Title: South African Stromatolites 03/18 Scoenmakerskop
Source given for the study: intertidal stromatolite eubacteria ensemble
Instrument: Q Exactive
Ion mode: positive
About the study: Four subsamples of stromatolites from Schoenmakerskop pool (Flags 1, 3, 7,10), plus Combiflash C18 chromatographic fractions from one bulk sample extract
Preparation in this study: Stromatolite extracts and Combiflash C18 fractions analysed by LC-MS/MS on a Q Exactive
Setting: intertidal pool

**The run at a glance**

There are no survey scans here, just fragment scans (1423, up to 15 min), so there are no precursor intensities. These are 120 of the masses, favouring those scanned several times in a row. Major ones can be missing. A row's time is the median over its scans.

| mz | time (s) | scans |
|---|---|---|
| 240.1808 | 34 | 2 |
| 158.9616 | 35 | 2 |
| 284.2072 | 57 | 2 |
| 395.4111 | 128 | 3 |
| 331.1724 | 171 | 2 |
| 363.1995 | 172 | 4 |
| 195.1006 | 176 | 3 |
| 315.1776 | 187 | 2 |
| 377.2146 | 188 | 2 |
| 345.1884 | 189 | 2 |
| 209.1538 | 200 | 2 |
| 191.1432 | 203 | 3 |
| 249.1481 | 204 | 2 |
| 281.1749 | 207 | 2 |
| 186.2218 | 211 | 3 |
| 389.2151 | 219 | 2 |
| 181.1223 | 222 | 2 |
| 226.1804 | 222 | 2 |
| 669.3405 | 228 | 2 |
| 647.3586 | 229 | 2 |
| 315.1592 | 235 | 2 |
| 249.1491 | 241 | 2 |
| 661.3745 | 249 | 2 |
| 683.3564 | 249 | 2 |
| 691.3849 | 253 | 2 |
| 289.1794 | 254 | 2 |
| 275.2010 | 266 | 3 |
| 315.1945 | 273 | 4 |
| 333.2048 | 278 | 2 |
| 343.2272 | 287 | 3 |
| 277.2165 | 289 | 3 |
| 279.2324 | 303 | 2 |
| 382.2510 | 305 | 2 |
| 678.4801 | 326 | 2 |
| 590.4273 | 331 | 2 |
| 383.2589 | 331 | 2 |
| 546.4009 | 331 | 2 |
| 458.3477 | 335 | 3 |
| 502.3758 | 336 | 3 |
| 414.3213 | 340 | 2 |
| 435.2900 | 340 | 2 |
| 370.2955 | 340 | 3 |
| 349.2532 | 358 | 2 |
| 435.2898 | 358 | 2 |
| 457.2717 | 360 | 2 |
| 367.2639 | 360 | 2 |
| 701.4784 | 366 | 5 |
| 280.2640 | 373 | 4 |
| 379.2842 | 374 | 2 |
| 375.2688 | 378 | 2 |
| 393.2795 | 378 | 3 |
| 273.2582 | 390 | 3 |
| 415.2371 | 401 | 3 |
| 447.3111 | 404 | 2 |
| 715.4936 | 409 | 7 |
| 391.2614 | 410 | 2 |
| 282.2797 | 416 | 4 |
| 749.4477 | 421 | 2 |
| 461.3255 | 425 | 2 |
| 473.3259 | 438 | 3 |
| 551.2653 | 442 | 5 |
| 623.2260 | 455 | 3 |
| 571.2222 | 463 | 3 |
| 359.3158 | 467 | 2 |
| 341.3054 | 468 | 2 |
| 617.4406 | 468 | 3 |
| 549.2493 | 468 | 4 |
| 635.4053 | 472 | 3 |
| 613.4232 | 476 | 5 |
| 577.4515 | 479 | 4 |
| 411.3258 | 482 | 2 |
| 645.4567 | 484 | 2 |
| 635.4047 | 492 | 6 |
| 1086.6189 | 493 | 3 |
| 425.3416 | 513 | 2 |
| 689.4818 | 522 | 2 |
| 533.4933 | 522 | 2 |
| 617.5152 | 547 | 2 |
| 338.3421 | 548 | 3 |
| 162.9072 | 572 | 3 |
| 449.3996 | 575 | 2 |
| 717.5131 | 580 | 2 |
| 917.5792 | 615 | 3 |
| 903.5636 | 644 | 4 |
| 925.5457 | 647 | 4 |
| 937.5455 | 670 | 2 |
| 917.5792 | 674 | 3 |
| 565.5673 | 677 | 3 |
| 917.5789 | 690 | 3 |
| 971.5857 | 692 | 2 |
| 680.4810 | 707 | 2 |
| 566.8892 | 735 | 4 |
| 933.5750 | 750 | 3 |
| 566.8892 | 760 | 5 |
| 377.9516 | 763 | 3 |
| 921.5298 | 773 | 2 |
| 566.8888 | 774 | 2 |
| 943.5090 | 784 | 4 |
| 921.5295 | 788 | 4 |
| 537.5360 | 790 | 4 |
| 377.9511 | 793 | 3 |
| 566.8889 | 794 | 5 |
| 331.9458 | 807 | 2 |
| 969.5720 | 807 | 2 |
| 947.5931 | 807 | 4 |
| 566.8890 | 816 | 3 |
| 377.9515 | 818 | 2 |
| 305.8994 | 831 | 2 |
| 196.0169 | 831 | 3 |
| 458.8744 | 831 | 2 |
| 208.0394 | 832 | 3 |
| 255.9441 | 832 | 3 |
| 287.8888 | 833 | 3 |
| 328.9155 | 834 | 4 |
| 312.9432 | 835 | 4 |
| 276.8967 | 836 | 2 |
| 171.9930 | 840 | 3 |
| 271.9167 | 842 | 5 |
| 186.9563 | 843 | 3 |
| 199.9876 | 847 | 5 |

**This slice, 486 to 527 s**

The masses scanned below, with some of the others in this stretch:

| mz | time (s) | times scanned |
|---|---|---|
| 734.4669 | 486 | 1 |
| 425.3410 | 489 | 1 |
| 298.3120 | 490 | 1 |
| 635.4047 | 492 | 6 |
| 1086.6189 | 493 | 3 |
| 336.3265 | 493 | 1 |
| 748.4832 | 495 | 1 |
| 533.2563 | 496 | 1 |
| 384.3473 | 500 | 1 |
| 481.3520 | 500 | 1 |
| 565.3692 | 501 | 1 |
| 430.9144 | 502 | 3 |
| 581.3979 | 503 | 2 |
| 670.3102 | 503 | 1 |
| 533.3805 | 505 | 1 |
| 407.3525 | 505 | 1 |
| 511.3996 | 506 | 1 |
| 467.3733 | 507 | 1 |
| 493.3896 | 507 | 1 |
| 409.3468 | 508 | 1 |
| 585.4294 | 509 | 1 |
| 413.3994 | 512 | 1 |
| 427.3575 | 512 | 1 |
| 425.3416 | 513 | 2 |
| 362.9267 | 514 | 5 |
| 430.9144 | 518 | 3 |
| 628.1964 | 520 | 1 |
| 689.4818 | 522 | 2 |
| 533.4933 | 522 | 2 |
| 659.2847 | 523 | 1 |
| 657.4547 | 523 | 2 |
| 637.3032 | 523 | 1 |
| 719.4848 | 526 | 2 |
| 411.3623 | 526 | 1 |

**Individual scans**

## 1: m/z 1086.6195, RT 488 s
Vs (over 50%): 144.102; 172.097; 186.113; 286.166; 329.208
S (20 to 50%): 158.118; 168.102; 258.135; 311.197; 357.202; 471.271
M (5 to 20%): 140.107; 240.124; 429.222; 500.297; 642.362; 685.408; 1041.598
Tentatively CCC1NC(=O)C(C)OC(=O)C(C(C)C)NC(=O)C(C(C)C)OC(=O)C(C(C)C)NC(=O)C(C)OC(=O)C(C(C)C)NC(=O)C(C(C)C)OC(=O)C(C(C)C)NC(=O)C(C)OC(=O)C(C)NC(=O)C(C(C)C)OC1=O or a related isomer (C51H84N6O18, [M+NH4]+). Confidence 0.51. Class: Peptidomimetics.
Annotated peaks: m/z 140.107 C8H14NO+ | m/z 144.102 C7H14NO2+ | m/z 158.118 C8H16NO2+ | m/z 168.102 C9H14NO2+ | m/z 172.097 C8H14NO3+ | m/z 186.113 C9H16NO3+ | m/z 286.166 C14H24NO5+ | m/z 311.197 C16H27N2O4+ | m/z 357.202 C17H29N2O6+ | m/z 685.408 C38H57N2O9+ | m/z 1041.598 C50H85N6O17+ loss of CH3NO

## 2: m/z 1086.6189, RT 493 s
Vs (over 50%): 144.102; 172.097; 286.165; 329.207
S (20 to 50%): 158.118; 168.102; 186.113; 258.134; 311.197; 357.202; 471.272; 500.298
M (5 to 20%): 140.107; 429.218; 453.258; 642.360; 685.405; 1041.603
Tentatively CCC1NC(=O)C(C)OC(=O)C(C(C)C)NC(=O)C(C(C)C)OC(=O)C(C(C)C)NC(=O)C(C)OC(=O)C(C(C)C)NC(=O)C(C(C)C)OC(=O)C(C(C)C)NC(=O)C(C)OC(=O)C(C)NC(=O)C(C(C)C)OC1=O or a related isomer (C51H84N6O18, [M+NH4]+). Confidence 0.51. Class: Peptidomimetics.
Annotated peaks: m/z 140.107 C8H14NO+ | m/z 144.102 C7H14NO2+ | m/z 158.118 C8H16NO2+ | m/z 168.102 C9H14NO2+ | m/z 172.097 C8H14NO3+ | m/z 186.113 C9H16NO3+ | m/z 286.165 C14H24NO5+ | m/z 311.197 C16H27N2O4+ | m/z 329.207 C16H29N2O5+ | m/z 357.202 C17H29N2O6+ | m/z 429.218 C27H29N2O3+ | m/z 453.258 C35H33+

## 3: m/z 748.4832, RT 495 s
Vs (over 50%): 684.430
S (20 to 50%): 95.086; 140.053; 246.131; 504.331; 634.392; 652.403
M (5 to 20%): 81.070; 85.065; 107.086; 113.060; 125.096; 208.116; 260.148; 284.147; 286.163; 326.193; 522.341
Low-mass fragments fit 125.096 C8H13O+, 113.060 C6H9O2+, 107.086 C8H11+, 95.086 C7H11+, 85.065 C5H9O+, 81.070 C6H9+.

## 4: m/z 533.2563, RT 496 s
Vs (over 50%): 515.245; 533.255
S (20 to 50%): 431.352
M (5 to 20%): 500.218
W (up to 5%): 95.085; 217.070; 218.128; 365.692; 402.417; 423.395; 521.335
Mass differences fit H2O to 515.245. Low-mass fragments fit 95.085 C7H11+.

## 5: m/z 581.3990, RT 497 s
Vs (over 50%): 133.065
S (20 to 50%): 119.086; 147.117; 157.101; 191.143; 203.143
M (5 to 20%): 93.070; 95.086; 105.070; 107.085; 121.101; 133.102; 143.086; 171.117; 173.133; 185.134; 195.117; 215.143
C40H53O3+; most likely C40H52O3 as [M+H]+. No structure assigned. Confidence 0.94.
Annotated peaks: m/z 93.070 C7H9+ | m/z 95.086 C7H11+ | m/z 105.070 C8H9+ | m/z 107.085 C8H11+ | m/z 119.086 C9H11+ | m/z 121.101 C9H13+ | m/z 133.065 C9H9O+ | m/z 133.102 C10H13+ | m/z 143.086 C11H11+ | m/z 147.117 C11H15+ | m/z 157.101 C12H13+ | m/z 171.117 C13H15+ | m/z 173.133 C13H17+ | m/z 191.143 C13H19O+ | m/z 195.117 C15H15+ | m/z 203.143 C14H19O+ | m/z 215.143 C15H19O+
Structure candidates for C40H52O3 [M+H]+, most likely first: Phoenicoxanthin, CC(C=CC=C(C)C=CC1=C(C)C(=O)CCC1(C)C)=CC=CC=C(C)C=CC=C(C)C=CC1=C(C)C(=O)C(O)CC1(C)C 0.15 | other 0.85

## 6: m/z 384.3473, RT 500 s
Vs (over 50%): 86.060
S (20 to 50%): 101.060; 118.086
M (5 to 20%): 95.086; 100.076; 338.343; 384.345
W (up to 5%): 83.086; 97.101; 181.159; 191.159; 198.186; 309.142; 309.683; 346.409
C23H46NO3+; most likely C23H45NO3 as [M+H]+. No structure assigned. Confidence 0.98. Class: Carboxylic acids and derivatives.
Annotated peaks: m/z 83.086 C6H11+ | m/z 86.060 C4H8NO+ | m/z 95.086 C7H11+ | m/z 100.076 C5H10NO+ | m/z 101.060 C5H9O2+ | m/z 118.086 C5H12NO2+ | m/z 338.343 C22H44NO+ loss of CH2O2 | m/z 384.345 C23H46NO3+ (precursor)

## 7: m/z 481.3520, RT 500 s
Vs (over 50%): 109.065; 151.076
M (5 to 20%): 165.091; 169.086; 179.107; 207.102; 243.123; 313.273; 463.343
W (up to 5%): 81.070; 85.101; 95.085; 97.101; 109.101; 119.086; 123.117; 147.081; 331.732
Level 4: C28H49O6+.
Annotated peaks: m/z 81.070 C6H9+ | m/z 109.065 C7H9O+ | m/z 151.076 C9H11O2+ | m/z 165.091 C10H13O2+ | m/z 169.086 C9H13O3+ | m/z 179.107 C11H15O2+ | m/z 207.102 C12H15O3+ | m/z 243.123 C12H19O5+ | m/z 313.273 C19H37O3+ | m/z 463.343 C28H47O5+ loss of H2O

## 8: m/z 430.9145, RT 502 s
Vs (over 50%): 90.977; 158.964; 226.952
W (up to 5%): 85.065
Reads as salt cluster ion. Confidence 0.84.

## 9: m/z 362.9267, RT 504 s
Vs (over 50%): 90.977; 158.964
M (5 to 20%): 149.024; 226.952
Reads as salt cluster ion. Confidence 0.94.

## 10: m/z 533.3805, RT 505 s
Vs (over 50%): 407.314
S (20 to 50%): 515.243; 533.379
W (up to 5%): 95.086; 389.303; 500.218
Ranked ion formulas (unconfirmed): C27H53N2O8+ 0.26.

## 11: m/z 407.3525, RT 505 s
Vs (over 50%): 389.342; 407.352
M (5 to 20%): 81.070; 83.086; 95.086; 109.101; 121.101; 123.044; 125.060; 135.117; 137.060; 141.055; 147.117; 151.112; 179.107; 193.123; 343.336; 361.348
The ion is C26H47O3+. Confidence 0.99.
Annotated peaks: m/z 81.070 C6H9+ | m/z 83.086 C6H11+ | m/z 95.086 C7H11+ | m/z 109.101 C8H13+ | m/z 121.101 C9H13+ | m/z 123.044 C7H7O2+ | m/z 125.060 C7H9O2+ | m/z 135.117 C10H15+ | m/z 137.060 C8H9O2+ | m/z 141.055 C7H9O3+ | m/z 147.117 C11H15+ | m/z 151.112 C10H15O+ | m/z 179.107 C11H15O2+ | m/z 193.123 C12H17O2+ | m/z 343.336 C25H43+ loss of CH2O2 + H2O | m/z 361.348 C25H45O+ loss of CH2O2 | m/z 389.342 C26H45O2+ loss of H2O | m/z 407.352 C26H47O3+ (precursor)
Structure candidates for C26H46O3 [M+H]+, most likely first: 3-[(E)-docos-1-enyl]oxolane-2,5-dione, CCCCCCCCCCCCCCCCCCCCC=CC1CC(=O)OC1=O 0.23 | other 0.77

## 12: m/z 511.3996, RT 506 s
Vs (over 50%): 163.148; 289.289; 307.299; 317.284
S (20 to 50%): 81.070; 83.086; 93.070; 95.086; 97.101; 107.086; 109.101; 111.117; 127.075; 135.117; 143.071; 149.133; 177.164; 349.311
Ion formula probably C30H55O6+. Confidence 0.59.
Annotated peaks: m/z 81.070 C6H9+ | m/z 83.086 C6H11+ | m/z 93.070 C7H9+ | m/z 95.086 C7H11+ | m/z 97.101 C7H13+ | m/z 107.086 C8H11+ | m/z 109.101 C8H13+ | m/z 111.117 C8H15+ | m/z 127.075 C7H11O2+ | m/z 135.117 C10H15+ | m/z 143.071 C7H11O3+ | m/z 149.133 C11H17+ | m/z 163.148 C12H19+ | m/z 177.164 C13H21+ | m/z 289.289 C21H37+ | m/z 307.299 C21H39O+ | m/z 317.284 C22H37O+ | m/z 349.311 C23H41O2+

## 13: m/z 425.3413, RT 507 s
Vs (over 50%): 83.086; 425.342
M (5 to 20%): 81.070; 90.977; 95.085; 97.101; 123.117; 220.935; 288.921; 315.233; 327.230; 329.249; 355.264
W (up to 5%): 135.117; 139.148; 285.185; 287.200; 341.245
C29H45O2+; most likely C29H44O2 as [M+H]+. No structure assigned. Confidence 0.84. Class: Steroids and steroid derivatives.
Annotated peaks: m/z 81.070 C6H9+ | m/z 83.086 C6H11+ | m/z 95.085 C7H11+ | m/z 97.101 C7H13+ | m/z 123.117 C9H15+ | m/z 135.117 C10H15+ | m/z 139.148 C10H19+ | m/z 285.185 C19H25O2+ | m/z 315.233 C21H31O2+ | m/z 329.249 C22H33O2+ loss of C7H12 | m/z 355.264 C24H35O2+ loss of C5H10 | m/z 425.342 C29H45O2+ (precursor)

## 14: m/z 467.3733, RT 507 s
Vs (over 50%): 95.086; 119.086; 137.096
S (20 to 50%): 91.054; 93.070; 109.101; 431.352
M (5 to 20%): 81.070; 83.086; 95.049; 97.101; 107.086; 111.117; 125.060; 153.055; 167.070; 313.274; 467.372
Ion formula probably C28H51O5+. Confidence 0.57.
Annotated peaks: m/z 81.070 C6H9+ | m/z 83.086 C6H11+ | m/z 91.054 C7H7+ | m/z 93.070 C7H9+ | m/z 95.049 C6H7O+ | m/z 95.086 C7H11+ | m/z 97.101 C7H13+ | m/z 107.086 C8H11+ | m/z 109.101 C8H13+ | m/z 111.117 C8H15+ | m/z 119.086 C9H11+ | m/z 125.060 C7H9O2+ | m/z 137.096 C9H13O+ | m/z 153.055 C8H9O3+ | m/z 167.070 C9H11O3+ | m/z 313.274 C19H37O3+ | m/z 431.352 C28H47O3+ loss of 2 H2O | m/z 467.372 C28H51O5+ (precursor)

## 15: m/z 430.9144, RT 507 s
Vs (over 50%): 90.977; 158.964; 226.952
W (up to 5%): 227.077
Reads as salt cluster ion. Confidence 0.84.

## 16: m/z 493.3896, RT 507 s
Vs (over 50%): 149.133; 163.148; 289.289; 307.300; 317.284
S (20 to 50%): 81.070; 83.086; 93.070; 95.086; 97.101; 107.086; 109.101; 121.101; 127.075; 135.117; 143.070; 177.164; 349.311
Ion formula probably C30H53O5+. Confidence 0.85.
Annotated peaks: m/z 81.070 C6H9+ | m/z 83.086 C6H11+ | m/z 93.070 C7H9+ | m/z 95.086 C7H11+ | m/z 97.101 C7H13+ | m/z 107.086 C8H11+ | m/z 109.101 C8H13+ | m/z 121.101 C9H13+ | m/z 127.075 C7H11O2+ | m/z 135.117 C10H15+ | m/z 143.070 C7H11O3+ | m/z 149.133 C11H17+ | m/z 163.148 C12H19+ | m/z 177.164 C13H21+ | m/z 289.289 C21H37+ | m/z 307.300 C21H39O+ | m/z 317.284 C22H37O+ | m/z 349.311 C23H41O2+

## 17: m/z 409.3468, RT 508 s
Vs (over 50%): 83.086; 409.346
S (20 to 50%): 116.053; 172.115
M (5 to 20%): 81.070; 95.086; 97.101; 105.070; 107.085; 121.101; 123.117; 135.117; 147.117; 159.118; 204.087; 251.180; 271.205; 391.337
The ion is C29H45O+. Another ion of the same compound would help confirm this. Confidence 0.94.
Annotated peaks: m/z 81.070 C6H9+ | m/z 83.086 C6H11+ | m/z 95.086 C7H11+ | m/z 97.101 C7H13+ | m/z 105.070 C8H9+ | m/z 107.085 C8H11+ | m/z 121.101 C9H13+ | m/z 123.117 C9H15+ | m/z 135.117 C10H15+ | m/z 147.117 C11H15+ | m/z 159.118 C12H15+ | m/z 251.180 C19H23+ | m/z 271.205 C19H27O+ | m/z 391.337 C29H43+ loss of H2O | m/z 409.346 C29H45O+ (precursor)

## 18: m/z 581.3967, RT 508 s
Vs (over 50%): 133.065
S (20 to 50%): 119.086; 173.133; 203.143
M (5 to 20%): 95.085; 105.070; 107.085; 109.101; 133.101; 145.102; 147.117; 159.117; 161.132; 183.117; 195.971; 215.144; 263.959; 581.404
The ion is C40H53O3+. Confidence 0.96.
Annotated peaks: m/z 95.085 C7H11+ | m/z 105.070 C8H9+ | m/z 107.085 C8H11+ | m/z 109.101 C8H13+ | m/z 119.086 C9H11+ | m/z 133.065 C9H9O+ | m/z 133.101 C10H13+ | m/z 145.102 C11H13+ | m/z 147.117 C11H15+ | m/z 159.117 C12H15+ | m/z 161.132 C12H17+ | m/z 173.133 C13H17+ | m/z 183.117 C14H15+ | m/z 203.143 C14H19O+ | m/z 215.144 C15H19O+ | m/z 581.404 C40H53O3+ (precursor)

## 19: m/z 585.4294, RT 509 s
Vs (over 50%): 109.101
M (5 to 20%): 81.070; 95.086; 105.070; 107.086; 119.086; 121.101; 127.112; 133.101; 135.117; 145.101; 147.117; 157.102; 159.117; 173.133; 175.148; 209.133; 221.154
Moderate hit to Antheraxanthin, CC(C=CC=C(C)C=CC1=C(C)CC(O)CC1(C)C)=CC=CC=C(C)C=CC=C(C)C=CC12OC1(C)CC(O)CC2(C)C; C40H56O3 as [M+H]+. The formula is firmer than the structure.
Annotated peaks: m/z 95.086 C7H11+ | m/z 105.070 C8H9+ | m/z 107.086 C8H11+ | m/z 109.101 C8H13+ | m/z 119.086 C9H11+ | m/z 121.101 C9H13+ | m/z 133.101 C10H13+ | m/z 135.117 C10H15+ | m/z 145.101 C11H13+ | m/z 147.117 C11H15+ | m/z 157.102 C12H13+ | m/z 159.117 C12H15+ | m/z 173.133 C13H17+ | m/z 175.148 C13H19+ | m/z 209.133 C16H17+ | m/z 221.154 C14H21O2+

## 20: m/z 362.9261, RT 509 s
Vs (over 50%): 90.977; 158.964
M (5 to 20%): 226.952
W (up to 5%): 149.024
Reads as salt cluster ion. Confidence 0.94.

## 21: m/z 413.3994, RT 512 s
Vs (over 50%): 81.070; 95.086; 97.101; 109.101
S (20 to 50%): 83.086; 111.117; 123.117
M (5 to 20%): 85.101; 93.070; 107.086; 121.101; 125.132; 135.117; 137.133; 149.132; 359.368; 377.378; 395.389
C26H53O3+; most likely C26H52O3 as [M+H]+. No structure assigned. Confidence 0.86.
Annotated peaks: m/z 81.070 C6H9+ | m/z 83.086 C6H11+ | m/z 85.101 C6H13+ | m/z 93.070 C7H9+ | m/z 95.086 C7H11+ | m/z 97.101 C7H13+ | m/z 107.086 C8H11+ | m/z 109.101 C8H13+ | m/z 111.117 C8H15+ | m/z 121.101 C9H13+ | m/z 123.117 C9H15+ | m/z 125.132 C9H17+ | m/z 135.117 C10H15+ | m/z 137.133 C10H17+ | m/z 149.132 C11H17+ | m/z 359.368 C26H47+ loss of 3 H2O | m/z 377.378 C26H49O+ loss of 2 H2O | m/z 395.389 C26H51O2+ loss of H2O

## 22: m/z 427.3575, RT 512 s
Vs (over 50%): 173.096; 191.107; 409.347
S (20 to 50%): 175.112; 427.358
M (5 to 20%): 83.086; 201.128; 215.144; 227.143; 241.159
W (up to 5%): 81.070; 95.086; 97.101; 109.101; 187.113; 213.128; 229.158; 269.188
C29H47O2+; most likely C29H46O2 as [M+H]+. No structure assigned. Confidence 0.94.
Annotated peaks: m/z 81.070 C6H9+ | m/z 83.086 C6H11+ | m/z 95.086 C7H11+ | m/z 97.101 C7H13+ | m/z 109.101 C8H13+ | m/z 173.096 C12H13O+ | m/z 175.112 C12H15O+ | m/z 191.107 C12H15O2+ | m/z 201.128 C14H17O+ | m/z 213.128 C15H17O+ | m/z 215.144 C15H19O+ | m/z 227.143 C16H19O+ | m/z 241.159 C17H21O+ | m/z 409.347 C29H45O+ loss of H2O | m/z 427.358 C29H47O2+ (precursor)
Structure candidates for C29H46O2 [M+H]+, most likely first: CCC(CCC(C)C1CCC2C3=C(CCC21C)C1(C)CCC(O)CC1=CC3=O)C(C)C 0.31 | other 0.69

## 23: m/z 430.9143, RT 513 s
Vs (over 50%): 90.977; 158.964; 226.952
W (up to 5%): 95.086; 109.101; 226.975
Reads as salt cluster ion. Confidence 0.84.

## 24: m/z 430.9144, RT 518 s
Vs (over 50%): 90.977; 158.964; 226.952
Reads as salt cluster ion. Confidence 0.84.

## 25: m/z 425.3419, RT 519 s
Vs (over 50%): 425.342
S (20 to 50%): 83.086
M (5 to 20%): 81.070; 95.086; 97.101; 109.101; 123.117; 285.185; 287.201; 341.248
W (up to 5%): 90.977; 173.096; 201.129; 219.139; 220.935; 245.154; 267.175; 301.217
C29H45O2+; most likely C29H44O2 as [M+H]+. No structure assigned. Confidence 0.85. Class: Steroids and steroid derivatives.
Annotated peaks: m/z 81.070 C6H9+ | m/z 83.086 C6H11+ | m/z 95.086 C7H11+ | m/z 97.101 C7H13+ | m/z 109.101 C8H13+ | m/z 123.117 C9H15+ | m/z 173.096 C12H13O+ | m/z 219.139 C14H19O2+ | m/z 245.154 C16H21O2+ | m/z 267.175 C19H23O+ | m/z 285.185 C19H25O2+ | m/z 287.201 C19H27O2+ | m/z 301.217 C20H29O2+ | m/z 341.248 C23H33O2+ loss of C6H12 | m/z 425.342 C29H45O2+ (precursor)

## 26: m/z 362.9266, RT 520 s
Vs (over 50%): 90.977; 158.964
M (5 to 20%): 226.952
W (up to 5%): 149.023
Reads as salt cluster ion. Confidence 0.94.

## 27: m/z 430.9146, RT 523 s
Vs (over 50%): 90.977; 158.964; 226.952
Reads as salt cluster ion. Confidence 0.84.

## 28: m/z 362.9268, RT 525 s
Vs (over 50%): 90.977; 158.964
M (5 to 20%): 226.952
Reads as salt cluster ion. Confidence 0.94.

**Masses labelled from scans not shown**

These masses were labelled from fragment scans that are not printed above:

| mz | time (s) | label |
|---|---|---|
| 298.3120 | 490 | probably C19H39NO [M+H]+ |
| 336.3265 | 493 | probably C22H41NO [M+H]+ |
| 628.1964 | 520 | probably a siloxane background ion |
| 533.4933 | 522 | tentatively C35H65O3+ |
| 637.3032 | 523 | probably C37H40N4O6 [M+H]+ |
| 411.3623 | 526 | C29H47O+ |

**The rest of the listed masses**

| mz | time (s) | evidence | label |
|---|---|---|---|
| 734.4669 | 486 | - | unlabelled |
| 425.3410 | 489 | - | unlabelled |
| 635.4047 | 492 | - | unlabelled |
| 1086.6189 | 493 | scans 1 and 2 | tentatively CCC1NC(=O)C(C)OC(=O)C(C(C)C)NC(=O)C(C(C)C)OC(=O)C(C(C)C)NC(=O)C(C)OC(=O)C(C(C)C)NC(=O)C(C(C)C)OC(=O)C(C(C)C)NC(=O)C(C)OC(=O)C(C)NC(=O)C(C(C)C)OC1=O or an isomer, C51H84N6O18 [M+NH4]+ |
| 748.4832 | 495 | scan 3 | unlabelled |
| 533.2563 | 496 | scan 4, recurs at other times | unlabelled (perhaps background, or a peak's tail) |
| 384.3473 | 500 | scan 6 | probably C23H45NO3 [M+H]+ |
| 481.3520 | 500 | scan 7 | C28H49O6+ |
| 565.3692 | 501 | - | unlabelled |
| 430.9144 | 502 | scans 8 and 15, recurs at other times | probably a salt cluster ion (perhaps background, or a peak's tail) |
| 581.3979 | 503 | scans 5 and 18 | probably C40H52O3 [M+H]+ |
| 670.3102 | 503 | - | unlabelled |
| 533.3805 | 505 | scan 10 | unlabelled |
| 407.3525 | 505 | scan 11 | C26H47O3+ |
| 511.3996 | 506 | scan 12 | tentatively C30H55O6+ |
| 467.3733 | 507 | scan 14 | tentatively C28H51O5+ |
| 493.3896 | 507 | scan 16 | tentatively C30H53O5+ |
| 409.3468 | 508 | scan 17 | probably C29H45O+ |
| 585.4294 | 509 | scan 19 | tentatively Antheraxanthin or an isomer, C40H56O3 [M+H]+ |
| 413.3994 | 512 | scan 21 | probably C26H52O3 [M+H]+ |
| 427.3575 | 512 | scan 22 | probably C29H46O2 [M+H]+ |
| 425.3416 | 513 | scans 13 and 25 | probably C29H44O2 [M+H]+ |
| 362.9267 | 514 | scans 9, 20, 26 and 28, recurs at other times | probably a salt cluster ion (perhaps background, or a peak's tail) |
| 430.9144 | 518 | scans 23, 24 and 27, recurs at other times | probably a salt cluster ion (perhaps background, or a peak's tail) |
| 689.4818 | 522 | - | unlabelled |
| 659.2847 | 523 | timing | probably [M+Na]+ of the molecule that gives 637.3032 (C37H40N4O6) |
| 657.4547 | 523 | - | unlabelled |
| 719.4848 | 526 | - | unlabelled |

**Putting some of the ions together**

- At 523 s, 2 masses probably come from one molecule, C37H40N4O6: 637.3032 [M+H]+ and 659.2847 [M+Na]+.